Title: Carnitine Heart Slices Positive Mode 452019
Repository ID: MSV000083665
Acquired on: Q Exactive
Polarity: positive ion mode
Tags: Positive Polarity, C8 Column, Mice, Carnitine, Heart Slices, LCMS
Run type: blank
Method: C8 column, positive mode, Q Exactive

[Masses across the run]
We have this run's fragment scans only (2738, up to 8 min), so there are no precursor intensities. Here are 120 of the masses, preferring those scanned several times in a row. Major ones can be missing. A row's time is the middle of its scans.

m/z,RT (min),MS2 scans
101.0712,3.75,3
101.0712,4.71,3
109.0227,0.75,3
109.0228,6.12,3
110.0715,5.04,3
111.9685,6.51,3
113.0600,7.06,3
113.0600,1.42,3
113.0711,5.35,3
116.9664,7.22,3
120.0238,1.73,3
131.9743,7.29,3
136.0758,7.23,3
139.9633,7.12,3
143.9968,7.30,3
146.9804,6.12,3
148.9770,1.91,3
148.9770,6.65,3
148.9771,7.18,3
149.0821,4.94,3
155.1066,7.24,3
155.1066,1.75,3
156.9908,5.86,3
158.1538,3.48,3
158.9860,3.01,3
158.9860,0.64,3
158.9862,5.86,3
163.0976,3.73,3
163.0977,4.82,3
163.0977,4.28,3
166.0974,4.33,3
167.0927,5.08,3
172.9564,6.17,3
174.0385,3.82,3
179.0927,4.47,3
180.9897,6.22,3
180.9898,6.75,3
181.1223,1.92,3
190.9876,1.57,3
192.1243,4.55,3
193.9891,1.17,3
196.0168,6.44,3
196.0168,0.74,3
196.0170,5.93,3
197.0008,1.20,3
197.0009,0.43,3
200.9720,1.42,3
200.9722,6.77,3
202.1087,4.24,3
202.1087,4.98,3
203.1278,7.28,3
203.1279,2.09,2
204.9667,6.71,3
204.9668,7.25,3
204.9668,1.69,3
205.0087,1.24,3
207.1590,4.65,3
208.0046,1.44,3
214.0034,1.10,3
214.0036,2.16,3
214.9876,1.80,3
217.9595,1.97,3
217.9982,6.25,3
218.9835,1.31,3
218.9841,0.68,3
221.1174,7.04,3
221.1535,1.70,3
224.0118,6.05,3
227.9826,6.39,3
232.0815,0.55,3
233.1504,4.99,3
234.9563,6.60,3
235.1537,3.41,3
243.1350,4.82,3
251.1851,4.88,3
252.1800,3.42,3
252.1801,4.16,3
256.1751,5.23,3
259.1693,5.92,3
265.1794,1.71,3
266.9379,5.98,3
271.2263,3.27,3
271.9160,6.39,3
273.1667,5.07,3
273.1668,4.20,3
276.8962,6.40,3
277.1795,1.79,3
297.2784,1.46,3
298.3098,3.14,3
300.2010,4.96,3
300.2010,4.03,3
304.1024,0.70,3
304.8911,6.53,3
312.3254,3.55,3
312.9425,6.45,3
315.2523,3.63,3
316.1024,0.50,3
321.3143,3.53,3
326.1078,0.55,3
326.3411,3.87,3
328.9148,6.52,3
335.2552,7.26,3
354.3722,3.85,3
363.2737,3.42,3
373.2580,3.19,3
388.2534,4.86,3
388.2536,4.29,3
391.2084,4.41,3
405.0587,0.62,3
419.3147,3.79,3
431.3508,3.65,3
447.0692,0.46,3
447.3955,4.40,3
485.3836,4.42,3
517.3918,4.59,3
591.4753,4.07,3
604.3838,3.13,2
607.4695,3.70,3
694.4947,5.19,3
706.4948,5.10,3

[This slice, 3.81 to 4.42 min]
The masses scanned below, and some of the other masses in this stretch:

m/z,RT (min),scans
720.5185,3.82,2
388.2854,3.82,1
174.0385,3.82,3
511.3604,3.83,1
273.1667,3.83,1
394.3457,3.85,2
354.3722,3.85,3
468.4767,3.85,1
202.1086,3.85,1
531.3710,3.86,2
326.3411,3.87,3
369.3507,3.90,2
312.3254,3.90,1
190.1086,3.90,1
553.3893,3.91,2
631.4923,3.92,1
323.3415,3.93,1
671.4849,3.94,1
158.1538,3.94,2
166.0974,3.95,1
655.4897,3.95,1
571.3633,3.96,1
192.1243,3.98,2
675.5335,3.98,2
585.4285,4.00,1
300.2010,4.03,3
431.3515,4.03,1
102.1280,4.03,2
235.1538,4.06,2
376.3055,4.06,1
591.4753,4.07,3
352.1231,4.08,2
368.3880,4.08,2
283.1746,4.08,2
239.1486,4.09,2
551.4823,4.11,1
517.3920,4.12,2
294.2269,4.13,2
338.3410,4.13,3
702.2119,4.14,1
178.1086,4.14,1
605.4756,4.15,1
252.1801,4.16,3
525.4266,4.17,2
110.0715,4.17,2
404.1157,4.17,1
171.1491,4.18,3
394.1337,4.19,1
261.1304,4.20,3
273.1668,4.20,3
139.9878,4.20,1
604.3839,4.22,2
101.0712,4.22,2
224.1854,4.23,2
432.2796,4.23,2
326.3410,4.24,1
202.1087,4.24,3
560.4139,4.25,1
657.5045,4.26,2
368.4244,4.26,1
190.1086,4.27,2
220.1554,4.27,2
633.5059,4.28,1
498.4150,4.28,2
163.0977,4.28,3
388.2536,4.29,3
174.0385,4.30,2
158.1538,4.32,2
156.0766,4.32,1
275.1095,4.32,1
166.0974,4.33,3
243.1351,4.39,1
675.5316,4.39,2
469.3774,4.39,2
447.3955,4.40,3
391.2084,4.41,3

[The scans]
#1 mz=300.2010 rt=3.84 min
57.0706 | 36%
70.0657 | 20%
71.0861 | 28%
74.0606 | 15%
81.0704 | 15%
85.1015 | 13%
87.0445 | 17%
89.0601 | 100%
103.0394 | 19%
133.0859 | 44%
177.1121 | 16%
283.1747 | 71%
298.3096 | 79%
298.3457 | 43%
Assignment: Precursor loses NH3 to 283.1747. Tentative composition C12H30NO7+. A better scan would help confirm this.
Chance of each structure for C12H26O7 [M+NH4]+: Hexaethylene glycol, OCCOCCOCCOCCOCCOCCO (0.25); none of these (0.75)

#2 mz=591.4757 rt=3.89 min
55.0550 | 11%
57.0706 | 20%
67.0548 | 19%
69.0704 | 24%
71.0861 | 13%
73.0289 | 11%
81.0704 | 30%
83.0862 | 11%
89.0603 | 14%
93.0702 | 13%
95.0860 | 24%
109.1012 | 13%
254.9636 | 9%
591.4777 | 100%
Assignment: Fragments with one fitting formula: 95.0860 C7H11+, 81.0704 C6H9+, 69.0704 C5H9+, 67.0548 C5H7+, 57.0706 C4H9+. No confident formula. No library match.

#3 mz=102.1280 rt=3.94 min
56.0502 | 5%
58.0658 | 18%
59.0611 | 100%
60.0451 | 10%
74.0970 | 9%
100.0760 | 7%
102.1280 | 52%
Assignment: Assigned ions: 74.0970 C4H12N+, 58.0658 C3H8N+. Ion formula C6H16N+; adduct and structure open. Some main peaks are unassigned, so the spectrum may be mixed.

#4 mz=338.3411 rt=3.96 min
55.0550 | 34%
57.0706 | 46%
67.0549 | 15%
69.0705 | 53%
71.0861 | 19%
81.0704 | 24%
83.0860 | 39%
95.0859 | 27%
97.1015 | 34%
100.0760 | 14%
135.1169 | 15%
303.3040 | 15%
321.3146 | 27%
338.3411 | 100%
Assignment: Assigned product ions: 69.0705 C5H9+, 57.0706 C4H9+. C22H43NO, seen as [M+H]+: FA 22:1 amide.

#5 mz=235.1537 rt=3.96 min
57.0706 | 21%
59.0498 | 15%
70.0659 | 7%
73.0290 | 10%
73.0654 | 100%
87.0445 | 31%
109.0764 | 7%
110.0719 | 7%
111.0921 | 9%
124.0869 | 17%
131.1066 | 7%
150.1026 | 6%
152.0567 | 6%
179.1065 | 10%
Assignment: Assigned ions: 131.1066 C7H15O2+, 87.0445 C4H7O2+, 73.0654 C4H9O+, 73.0290 C3H5O2+, 59.0498 C3H7O+, 57.0706 C4H9+. Ion formula C11H23O5+; adduct and structure open.

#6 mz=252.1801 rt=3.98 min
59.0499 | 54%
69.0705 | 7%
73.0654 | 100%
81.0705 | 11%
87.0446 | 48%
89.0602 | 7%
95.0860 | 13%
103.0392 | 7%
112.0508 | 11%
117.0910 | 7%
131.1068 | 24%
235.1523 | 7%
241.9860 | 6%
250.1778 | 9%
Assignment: Fragments: 131.1068 C7H15O2+, 95.0860 C7H11+, 87.0446 C4H7O2+, 81.0705 C6H9+, 73.0654 C4H9O+, 59.0499 C3H7O+. C11H26NO5+; most likely C11H22O5 as [M+NH4]+. No structure assigned.

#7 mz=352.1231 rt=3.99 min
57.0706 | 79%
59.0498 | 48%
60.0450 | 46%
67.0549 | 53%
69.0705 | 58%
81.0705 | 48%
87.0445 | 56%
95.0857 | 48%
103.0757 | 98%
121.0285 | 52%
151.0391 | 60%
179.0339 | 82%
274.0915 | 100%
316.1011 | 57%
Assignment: Fragment formulas: 274.0915 C11H16NO7+, 103.0757 C5H11O2+. Ion formula C13H22NO10+; adduct and structure open.

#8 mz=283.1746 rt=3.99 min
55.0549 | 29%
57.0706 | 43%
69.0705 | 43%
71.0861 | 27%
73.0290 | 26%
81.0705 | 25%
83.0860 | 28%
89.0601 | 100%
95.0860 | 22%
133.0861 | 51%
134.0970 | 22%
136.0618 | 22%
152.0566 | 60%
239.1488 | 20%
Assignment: Fragments: 133.0861 C6H13O3+, 89.0601 C4H9O2+, 69.0705 C5H9+, 57.0706 C4H9+. Tentatively Hexaethylene glycol, OCCOCCOCCOCCOCCOCCO (C12H26O7, [M+H]+).
Chance of each structure for C12H26O7 [M+H]+: Hexaethylene glycol, OCCOCCOCCOCCOCCOCCO (0.58); none of these (0.42)

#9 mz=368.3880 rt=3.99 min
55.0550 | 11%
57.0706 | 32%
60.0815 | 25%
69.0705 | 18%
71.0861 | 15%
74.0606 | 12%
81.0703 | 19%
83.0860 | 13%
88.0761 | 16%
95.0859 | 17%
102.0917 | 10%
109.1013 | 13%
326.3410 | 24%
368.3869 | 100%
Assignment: Precursor loses C3H6 to 326.3410. Tentative formulas, best first: C24H50NO+ 0.88. Top candidate: [M+H]+ of C24H49NO. Assuming C24H50NO+: fragment formulas: 60.0815 C3H10N+, 57.0706 C4H9+. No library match. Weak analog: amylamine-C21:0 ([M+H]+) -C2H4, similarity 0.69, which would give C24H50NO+.

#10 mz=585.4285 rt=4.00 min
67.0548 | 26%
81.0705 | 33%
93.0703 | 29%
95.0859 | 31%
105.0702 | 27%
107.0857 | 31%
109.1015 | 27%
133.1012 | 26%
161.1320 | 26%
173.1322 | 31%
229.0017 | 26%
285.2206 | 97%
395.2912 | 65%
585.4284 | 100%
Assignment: Fragments with one fitting formula: 173.1322 C13H17+, 107.0857 C8H11+, 95.0859 C7H11+, 93.0703 C7H9+, 81.0705 C6H9+. No confident formula. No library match.

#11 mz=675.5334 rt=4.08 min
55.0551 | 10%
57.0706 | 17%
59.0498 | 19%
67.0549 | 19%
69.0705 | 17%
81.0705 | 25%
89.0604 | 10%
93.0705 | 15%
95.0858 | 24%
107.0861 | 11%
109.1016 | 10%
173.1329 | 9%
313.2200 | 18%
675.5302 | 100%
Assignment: Fragments with one fitting formula: 95.0858 C7H11+, 81.0705 C6H9+, 67.0549 C5H7+, 59.0498 C3H7O+, 57.0706 C4H9+. No confident formula. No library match.

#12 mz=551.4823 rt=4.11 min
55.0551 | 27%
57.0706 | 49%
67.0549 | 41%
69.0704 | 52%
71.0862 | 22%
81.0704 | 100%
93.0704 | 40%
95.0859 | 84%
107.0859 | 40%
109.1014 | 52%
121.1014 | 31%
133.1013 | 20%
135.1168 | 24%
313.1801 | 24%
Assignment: Fragment formulas: 109.1014 C8H13+, 95.0859 C7H11+, 81.0704 C6H9+. The ion is best explained as C38H63O2+.

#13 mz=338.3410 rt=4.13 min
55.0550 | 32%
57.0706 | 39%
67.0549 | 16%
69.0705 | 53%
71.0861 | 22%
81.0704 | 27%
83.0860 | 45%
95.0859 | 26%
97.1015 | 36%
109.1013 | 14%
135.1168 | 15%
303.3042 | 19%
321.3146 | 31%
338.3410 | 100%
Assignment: Assigned ions: 97.1015 C7H13+, 83.0860 C6H11+, 69.0705 C5H9+, 57.0706 C4H9+. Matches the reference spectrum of FA 22:1 amide: C22H43NO, ion [M+H]+. The chain is known only by its carbons and double bonds.

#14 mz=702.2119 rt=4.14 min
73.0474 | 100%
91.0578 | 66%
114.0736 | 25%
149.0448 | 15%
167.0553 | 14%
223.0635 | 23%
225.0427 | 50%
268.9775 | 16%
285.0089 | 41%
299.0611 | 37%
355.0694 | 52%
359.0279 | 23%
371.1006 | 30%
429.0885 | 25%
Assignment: Reads as siloxane background ion.

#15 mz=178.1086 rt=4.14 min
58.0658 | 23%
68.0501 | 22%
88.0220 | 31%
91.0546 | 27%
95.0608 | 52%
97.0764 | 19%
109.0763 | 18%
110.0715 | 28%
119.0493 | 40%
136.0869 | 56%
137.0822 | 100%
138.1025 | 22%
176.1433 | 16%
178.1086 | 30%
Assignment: Fragment formulas: 138.1025 C7H12N3+, 137.0822 C6H9N4+, 136.0869 C7H10N3+, 110.0715 C5H8N3+, 95.0608 C5H7N2+, 58.0658 C3H8N+. Ion formula C8H12N5+; adduct and structure open.

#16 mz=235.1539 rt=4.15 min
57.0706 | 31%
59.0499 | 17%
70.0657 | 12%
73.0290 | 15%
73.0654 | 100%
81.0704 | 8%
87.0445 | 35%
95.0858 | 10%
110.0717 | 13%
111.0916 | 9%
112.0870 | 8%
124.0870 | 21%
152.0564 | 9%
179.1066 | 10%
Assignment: Fragments with one fitting formula: 124.0870 C6H10N3+, 87.0445 C4H7O2+, 73.0654 C4H9O+, 59.0499 C3H7O+, 57.0706 C4H9+. No confident formula. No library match.

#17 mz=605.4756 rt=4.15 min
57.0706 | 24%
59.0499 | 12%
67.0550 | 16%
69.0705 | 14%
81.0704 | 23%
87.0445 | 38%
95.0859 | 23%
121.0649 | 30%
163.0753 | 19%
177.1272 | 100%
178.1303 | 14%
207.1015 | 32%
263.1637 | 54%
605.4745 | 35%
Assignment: Tentative formulas, best first: C37H65O6+ 0.53. Top candidate: [M+H]+ of C37H64O6. Assuming C37H65O6+: fragments: 263.1637 C16H23O3+, 207.1015 C12H15O3+, 177.1272 C12H17O+, 87.0445 C4H7O2+. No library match.

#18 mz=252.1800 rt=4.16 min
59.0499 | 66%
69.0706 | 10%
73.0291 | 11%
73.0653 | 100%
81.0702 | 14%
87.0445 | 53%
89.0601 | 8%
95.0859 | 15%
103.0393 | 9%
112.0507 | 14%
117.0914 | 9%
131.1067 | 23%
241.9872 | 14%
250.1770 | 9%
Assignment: Fragment formulas: 131.1067 C7H15O2+, 87.0445 C4H7O2+, 73.0653 C4H9O+, 59.0499 C3H7O+. C11H26NO5+; most likely C11H22O5 as [M+NH4]+. No structure assigned.

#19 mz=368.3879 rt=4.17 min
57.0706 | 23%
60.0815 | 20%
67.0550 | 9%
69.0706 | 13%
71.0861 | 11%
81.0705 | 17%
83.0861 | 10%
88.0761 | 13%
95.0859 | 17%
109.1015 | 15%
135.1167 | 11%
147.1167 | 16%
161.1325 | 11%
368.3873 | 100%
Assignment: Tentative composition C24H50NO+. A better scan would help confirm this.

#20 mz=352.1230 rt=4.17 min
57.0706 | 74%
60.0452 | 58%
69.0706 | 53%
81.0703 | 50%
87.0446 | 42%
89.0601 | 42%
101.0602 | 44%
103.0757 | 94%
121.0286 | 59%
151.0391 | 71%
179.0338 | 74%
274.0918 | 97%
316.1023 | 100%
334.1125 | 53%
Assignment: Ion formula C13H22NO10+; adduct and structure open. Likely class: Organooxygen compounds.

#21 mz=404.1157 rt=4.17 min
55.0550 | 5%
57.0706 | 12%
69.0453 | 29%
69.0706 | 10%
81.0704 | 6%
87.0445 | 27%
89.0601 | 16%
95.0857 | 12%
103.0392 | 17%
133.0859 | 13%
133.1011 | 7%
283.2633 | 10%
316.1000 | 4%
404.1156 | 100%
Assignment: Fragments with one fitting formula: 133.0859 C6H13O3+, 103.0392 C4H7O3+, 89.0601 C4H9O2+, 87.0445 C4H7O2+, 69.0453 C3H5N2+. No confident formula. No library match.

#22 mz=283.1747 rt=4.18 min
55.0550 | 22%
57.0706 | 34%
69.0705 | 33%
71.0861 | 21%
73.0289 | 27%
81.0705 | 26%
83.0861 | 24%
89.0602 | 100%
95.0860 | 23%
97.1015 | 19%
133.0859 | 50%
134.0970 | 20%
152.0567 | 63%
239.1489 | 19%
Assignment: Tentatively Hexaethylene glycol, OCCOCCOCCOCCOCCOCCO (C12H26O7, [M+H]+).
Chance of each structure for C12H26O7 [M+H]+: Hexaethylene glycol, OCCOCCOCCOCCOCCOCCO (0.58); none of these (0.42)

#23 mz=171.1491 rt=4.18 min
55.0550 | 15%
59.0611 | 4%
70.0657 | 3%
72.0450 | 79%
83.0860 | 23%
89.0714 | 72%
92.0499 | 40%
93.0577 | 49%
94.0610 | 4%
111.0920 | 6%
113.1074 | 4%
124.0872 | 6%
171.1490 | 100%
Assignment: Peaks explained: 111.0920 C6H11N2+, 92.0499 C6H6N+, 89.0714 C3H9N2O+, 83.0860 C6H11+, 72.0450 C3H6NO+, 55.0550 C4H7+. C9H19N2O+; most likely C9H18N2O as [M+H]+. No structure assigned.
Chance of each structure for C9H18N2O [M+H]+: 3-Cyclohexyl-1,1-dimethylurea, CN(C)C(=O)NC1CCCCC1 (0.36); none of these (0.64)

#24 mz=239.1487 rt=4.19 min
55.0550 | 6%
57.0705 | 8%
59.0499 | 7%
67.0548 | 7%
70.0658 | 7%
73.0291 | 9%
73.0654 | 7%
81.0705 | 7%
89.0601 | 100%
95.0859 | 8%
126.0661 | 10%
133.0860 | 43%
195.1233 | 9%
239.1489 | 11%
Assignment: Assigned ions: 195.1233 C8H19O5+, 133.0860 C6H13O3+, 95.0859 C7H11+, 89.0601 C4H9O2+, 73.0291 C3H5O2+, 57.0705 C4H9+. Tentatively pentaethylene glycol, OCCOCCOCCOCCOCCO (C10H22O6, [M+H]+).
Chance of each structure for C10H22O6 [M+H]+: pentaethylene glycol, OCCOCCOCCOCCOCCO (0.61); none of these (0.39)

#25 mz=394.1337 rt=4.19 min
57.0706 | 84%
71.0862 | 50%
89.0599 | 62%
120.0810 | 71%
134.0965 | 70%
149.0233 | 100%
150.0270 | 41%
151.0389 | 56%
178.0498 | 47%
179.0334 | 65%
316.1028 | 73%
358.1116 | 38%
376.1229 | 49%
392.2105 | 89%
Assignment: Fragments: 149.0233 C8H5O3+, 57.0706 C4H9+. C15H24NO11+; most likely C15H23NO11 as [M+H]+. No structure assigned.

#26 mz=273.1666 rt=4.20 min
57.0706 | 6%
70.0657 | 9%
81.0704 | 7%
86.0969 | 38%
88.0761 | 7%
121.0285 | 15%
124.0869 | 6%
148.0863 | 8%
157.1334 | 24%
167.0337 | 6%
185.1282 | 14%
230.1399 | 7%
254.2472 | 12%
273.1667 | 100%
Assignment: Fragments with one fitting formula: 124.0869 C6H10N3+, 81.0704 C6H9+, 70.0657 C4H8N+, 57.0706 C4H9+. No confident formula. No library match.

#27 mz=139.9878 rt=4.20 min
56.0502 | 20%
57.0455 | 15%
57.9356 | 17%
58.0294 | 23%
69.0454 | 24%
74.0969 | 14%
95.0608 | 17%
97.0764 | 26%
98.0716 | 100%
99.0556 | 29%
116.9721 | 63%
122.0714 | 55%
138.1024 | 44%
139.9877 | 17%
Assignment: No confident formula. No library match.

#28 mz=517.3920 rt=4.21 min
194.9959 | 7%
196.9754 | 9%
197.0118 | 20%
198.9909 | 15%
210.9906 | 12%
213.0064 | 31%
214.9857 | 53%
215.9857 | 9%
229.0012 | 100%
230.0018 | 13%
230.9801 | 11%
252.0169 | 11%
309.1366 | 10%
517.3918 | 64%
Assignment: No confident formula. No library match.

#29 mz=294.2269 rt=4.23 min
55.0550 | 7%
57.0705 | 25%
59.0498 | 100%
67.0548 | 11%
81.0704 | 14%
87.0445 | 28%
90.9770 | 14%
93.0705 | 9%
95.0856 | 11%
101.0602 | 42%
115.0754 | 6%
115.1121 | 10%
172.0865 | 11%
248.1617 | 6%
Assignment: Tentative composition C14H32NO5+. A better scan would help confirm this.

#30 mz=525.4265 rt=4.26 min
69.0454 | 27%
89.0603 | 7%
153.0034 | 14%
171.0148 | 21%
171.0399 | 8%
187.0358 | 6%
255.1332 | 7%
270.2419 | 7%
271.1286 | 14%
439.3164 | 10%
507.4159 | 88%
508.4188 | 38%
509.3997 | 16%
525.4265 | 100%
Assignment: Precursor loses H2O to 507.4159. Fragments with one fitting formula: 171.0399 C6H7N2O4+, 89.0603 C4H9O2+, 69.0454 C3H5N2+. No confident formula. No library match.

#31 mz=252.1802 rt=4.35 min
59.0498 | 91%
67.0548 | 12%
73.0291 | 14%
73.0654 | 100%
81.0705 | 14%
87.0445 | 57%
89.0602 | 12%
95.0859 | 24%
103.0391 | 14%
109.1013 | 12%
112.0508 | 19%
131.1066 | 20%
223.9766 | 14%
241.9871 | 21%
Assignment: Assigned product ions: 131.1066 C7H15O2+, 103.0391 C4H7O3+, 95.0859 C7H11+, 87.0445 C4H7O2+, 73.0654 C4H9O+, 59.0498 C3H7O+. C11H26NO5+; most likely C11H22O5 as [M+NH4]+. No structure assigned.

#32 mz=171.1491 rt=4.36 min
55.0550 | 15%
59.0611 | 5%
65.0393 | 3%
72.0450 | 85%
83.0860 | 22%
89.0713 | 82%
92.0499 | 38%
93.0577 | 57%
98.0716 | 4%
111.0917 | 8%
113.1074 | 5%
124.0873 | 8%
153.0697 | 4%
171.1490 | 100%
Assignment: Fragments: 89.0713 C3H9N2O+, 72.0450 C3H6NO+. C9H19N2O+; most likely C9H18N2O as [M+H]+. No structure assigned.
Chance of each structure for C9H18N2O [M+H]+: 3-Cyclohexyl-1,1-dimethylurea, CN(C)C(=O)NC1CCCCC1 (0.36); none of these (0.64)

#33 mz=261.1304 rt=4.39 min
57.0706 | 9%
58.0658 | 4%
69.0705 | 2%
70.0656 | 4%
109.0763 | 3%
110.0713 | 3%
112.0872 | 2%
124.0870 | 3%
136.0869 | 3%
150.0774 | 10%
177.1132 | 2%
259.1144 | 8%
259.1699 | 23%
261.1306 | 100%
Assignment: Fragments with one fitting formula: 136.0869 C7H10N3+, 124.0870 C6H10N3+, 110.0713 C5H8N3+, 69.0705 C5H9+, 58.0658 C3H8N+. No confident formula. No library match.

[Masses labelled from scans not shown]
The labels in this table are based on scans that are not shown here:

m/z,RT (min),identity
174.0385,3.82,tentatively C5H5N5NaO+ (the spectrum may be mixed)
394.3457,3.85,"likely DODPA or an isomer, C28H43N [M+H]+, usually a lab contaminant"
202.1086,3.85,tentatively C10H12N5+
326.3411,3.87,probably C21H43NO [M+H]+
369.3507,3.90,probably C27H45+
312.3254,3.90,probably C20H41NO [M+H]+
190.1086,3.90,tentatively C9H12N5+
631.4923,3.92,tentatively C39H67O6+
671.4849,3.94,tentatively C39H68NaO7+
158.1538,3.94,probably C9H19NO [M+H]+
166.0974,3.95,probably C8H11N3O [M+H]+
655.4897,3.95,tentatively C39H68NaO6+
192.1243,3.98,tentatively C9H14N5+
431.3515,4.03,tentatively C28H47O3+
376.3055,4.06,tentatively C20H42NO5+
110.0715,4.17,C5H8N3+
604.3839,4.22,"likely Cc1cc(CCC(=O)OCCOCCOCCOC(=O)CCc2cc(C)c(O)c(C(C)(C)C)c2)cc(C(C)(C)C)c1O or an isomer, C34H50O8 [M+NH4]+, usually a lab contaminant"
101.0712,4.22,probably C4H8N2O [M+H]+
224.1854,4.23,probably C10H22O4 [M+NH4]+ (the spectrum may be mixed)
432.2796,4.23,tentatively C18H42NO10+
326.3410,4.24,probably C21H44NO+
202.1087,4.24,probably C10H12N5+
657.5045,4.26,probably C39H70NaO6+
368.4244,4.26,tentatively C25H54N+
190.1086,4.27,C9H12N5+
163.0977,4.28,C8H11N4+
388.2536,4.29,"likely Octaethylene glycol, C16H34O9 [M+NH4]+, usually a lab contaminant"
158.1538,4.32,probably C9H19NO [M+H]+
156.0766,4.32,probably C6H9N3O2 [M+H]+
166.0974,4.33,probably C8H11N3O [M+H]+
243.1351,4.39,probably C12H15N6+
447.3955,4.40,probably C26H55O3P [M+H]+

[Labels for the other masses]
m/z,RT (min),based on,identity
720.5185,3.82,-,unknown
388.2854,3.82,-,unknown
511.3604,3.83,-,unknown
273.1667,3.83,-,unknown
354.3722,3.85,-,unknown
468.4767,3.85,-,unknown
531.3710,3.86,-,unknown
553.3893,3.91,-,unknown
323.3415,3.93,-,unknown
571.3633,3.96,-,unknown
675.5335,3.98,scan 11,unknown
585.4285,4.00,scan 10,unknown
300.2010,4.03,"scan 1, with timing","probably [M+NH4]+ of the molecule that gives 283.1746 (tentatively Hexaethylene glycol), usually a lab contaminant"
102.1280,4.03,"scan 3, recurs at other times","probably C6H16N+ (the spectrum may be mixed) (perhaps background, or a peak's tail)"
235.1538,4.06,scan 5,C11H23O5+
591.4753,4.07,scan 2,unknown
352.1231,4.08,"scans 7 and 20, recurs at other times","C13H22NO10+ (perhaps background, or a peak's tail)"
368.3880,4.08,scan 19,tentatively C24H50NO+
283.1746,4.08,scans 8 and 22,"tentatively Hexaethylene glycol, C12H26O7 [M+H]+, usually a lab contaminant"
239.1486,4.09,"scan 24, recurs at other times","tentatively pentaethylene glycol, C10H22O6 [M+H]+, usually a lab contaminant (perhaps background, or a peak's tail)"
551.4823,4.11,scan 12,C38H63O2+
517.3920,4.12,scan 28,unknown
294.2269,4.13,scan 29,tentatively C14H32NO5+
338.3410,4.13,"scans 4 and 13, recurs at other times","putatively FA 22:1 amide, C22H43NO [M+H]+, usually a lab contaminant (perhaps background, or a peak's tail)"
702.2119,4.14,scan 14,probably a siloxane background ion
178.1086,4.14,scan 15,C8H12N5+
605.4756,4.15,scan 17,unknown
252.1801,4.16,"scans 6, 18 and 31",probably C11H22O5 [M+NH4]+
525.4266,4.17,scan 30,unknown
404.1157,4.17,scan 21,unknown
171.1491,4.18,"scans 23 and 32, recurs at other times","probably C9H18N2O [M+H]+ (perhaps background, or a peak's tail)"
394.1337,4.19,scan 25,probably C15H23NO11 [M+H]+
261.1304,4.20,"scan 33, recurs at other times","unknown (perhaps background, or a peak's tail)"
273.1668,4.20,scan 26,unknown
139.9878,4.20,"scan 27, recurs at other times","unknown (perhaps background, or a peak's tail)"
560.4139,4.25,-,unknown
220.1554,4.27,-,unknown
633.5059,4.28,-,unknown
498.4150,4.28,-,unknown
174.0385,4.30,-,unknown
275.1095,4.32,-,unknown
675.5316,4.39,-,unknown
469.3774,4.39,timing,probably [M+Na]+ of the molecule that gives 447.3955 (C26H55O3P)
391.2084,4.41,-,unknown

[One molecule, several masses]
- At 4.08 min, 2 masses probably come from one molecule, tentatively Hexaethylene glycol (C12H26O7), usually a lab contaminant: 283.1746 [M+H]+ and 300.2010 [M+NH4]+.
- At 4.40 min, 2 masses probably come from one molecule, C26H55O3P: 447.3955 [M+H]+ and 469.3774 [M+Na]+.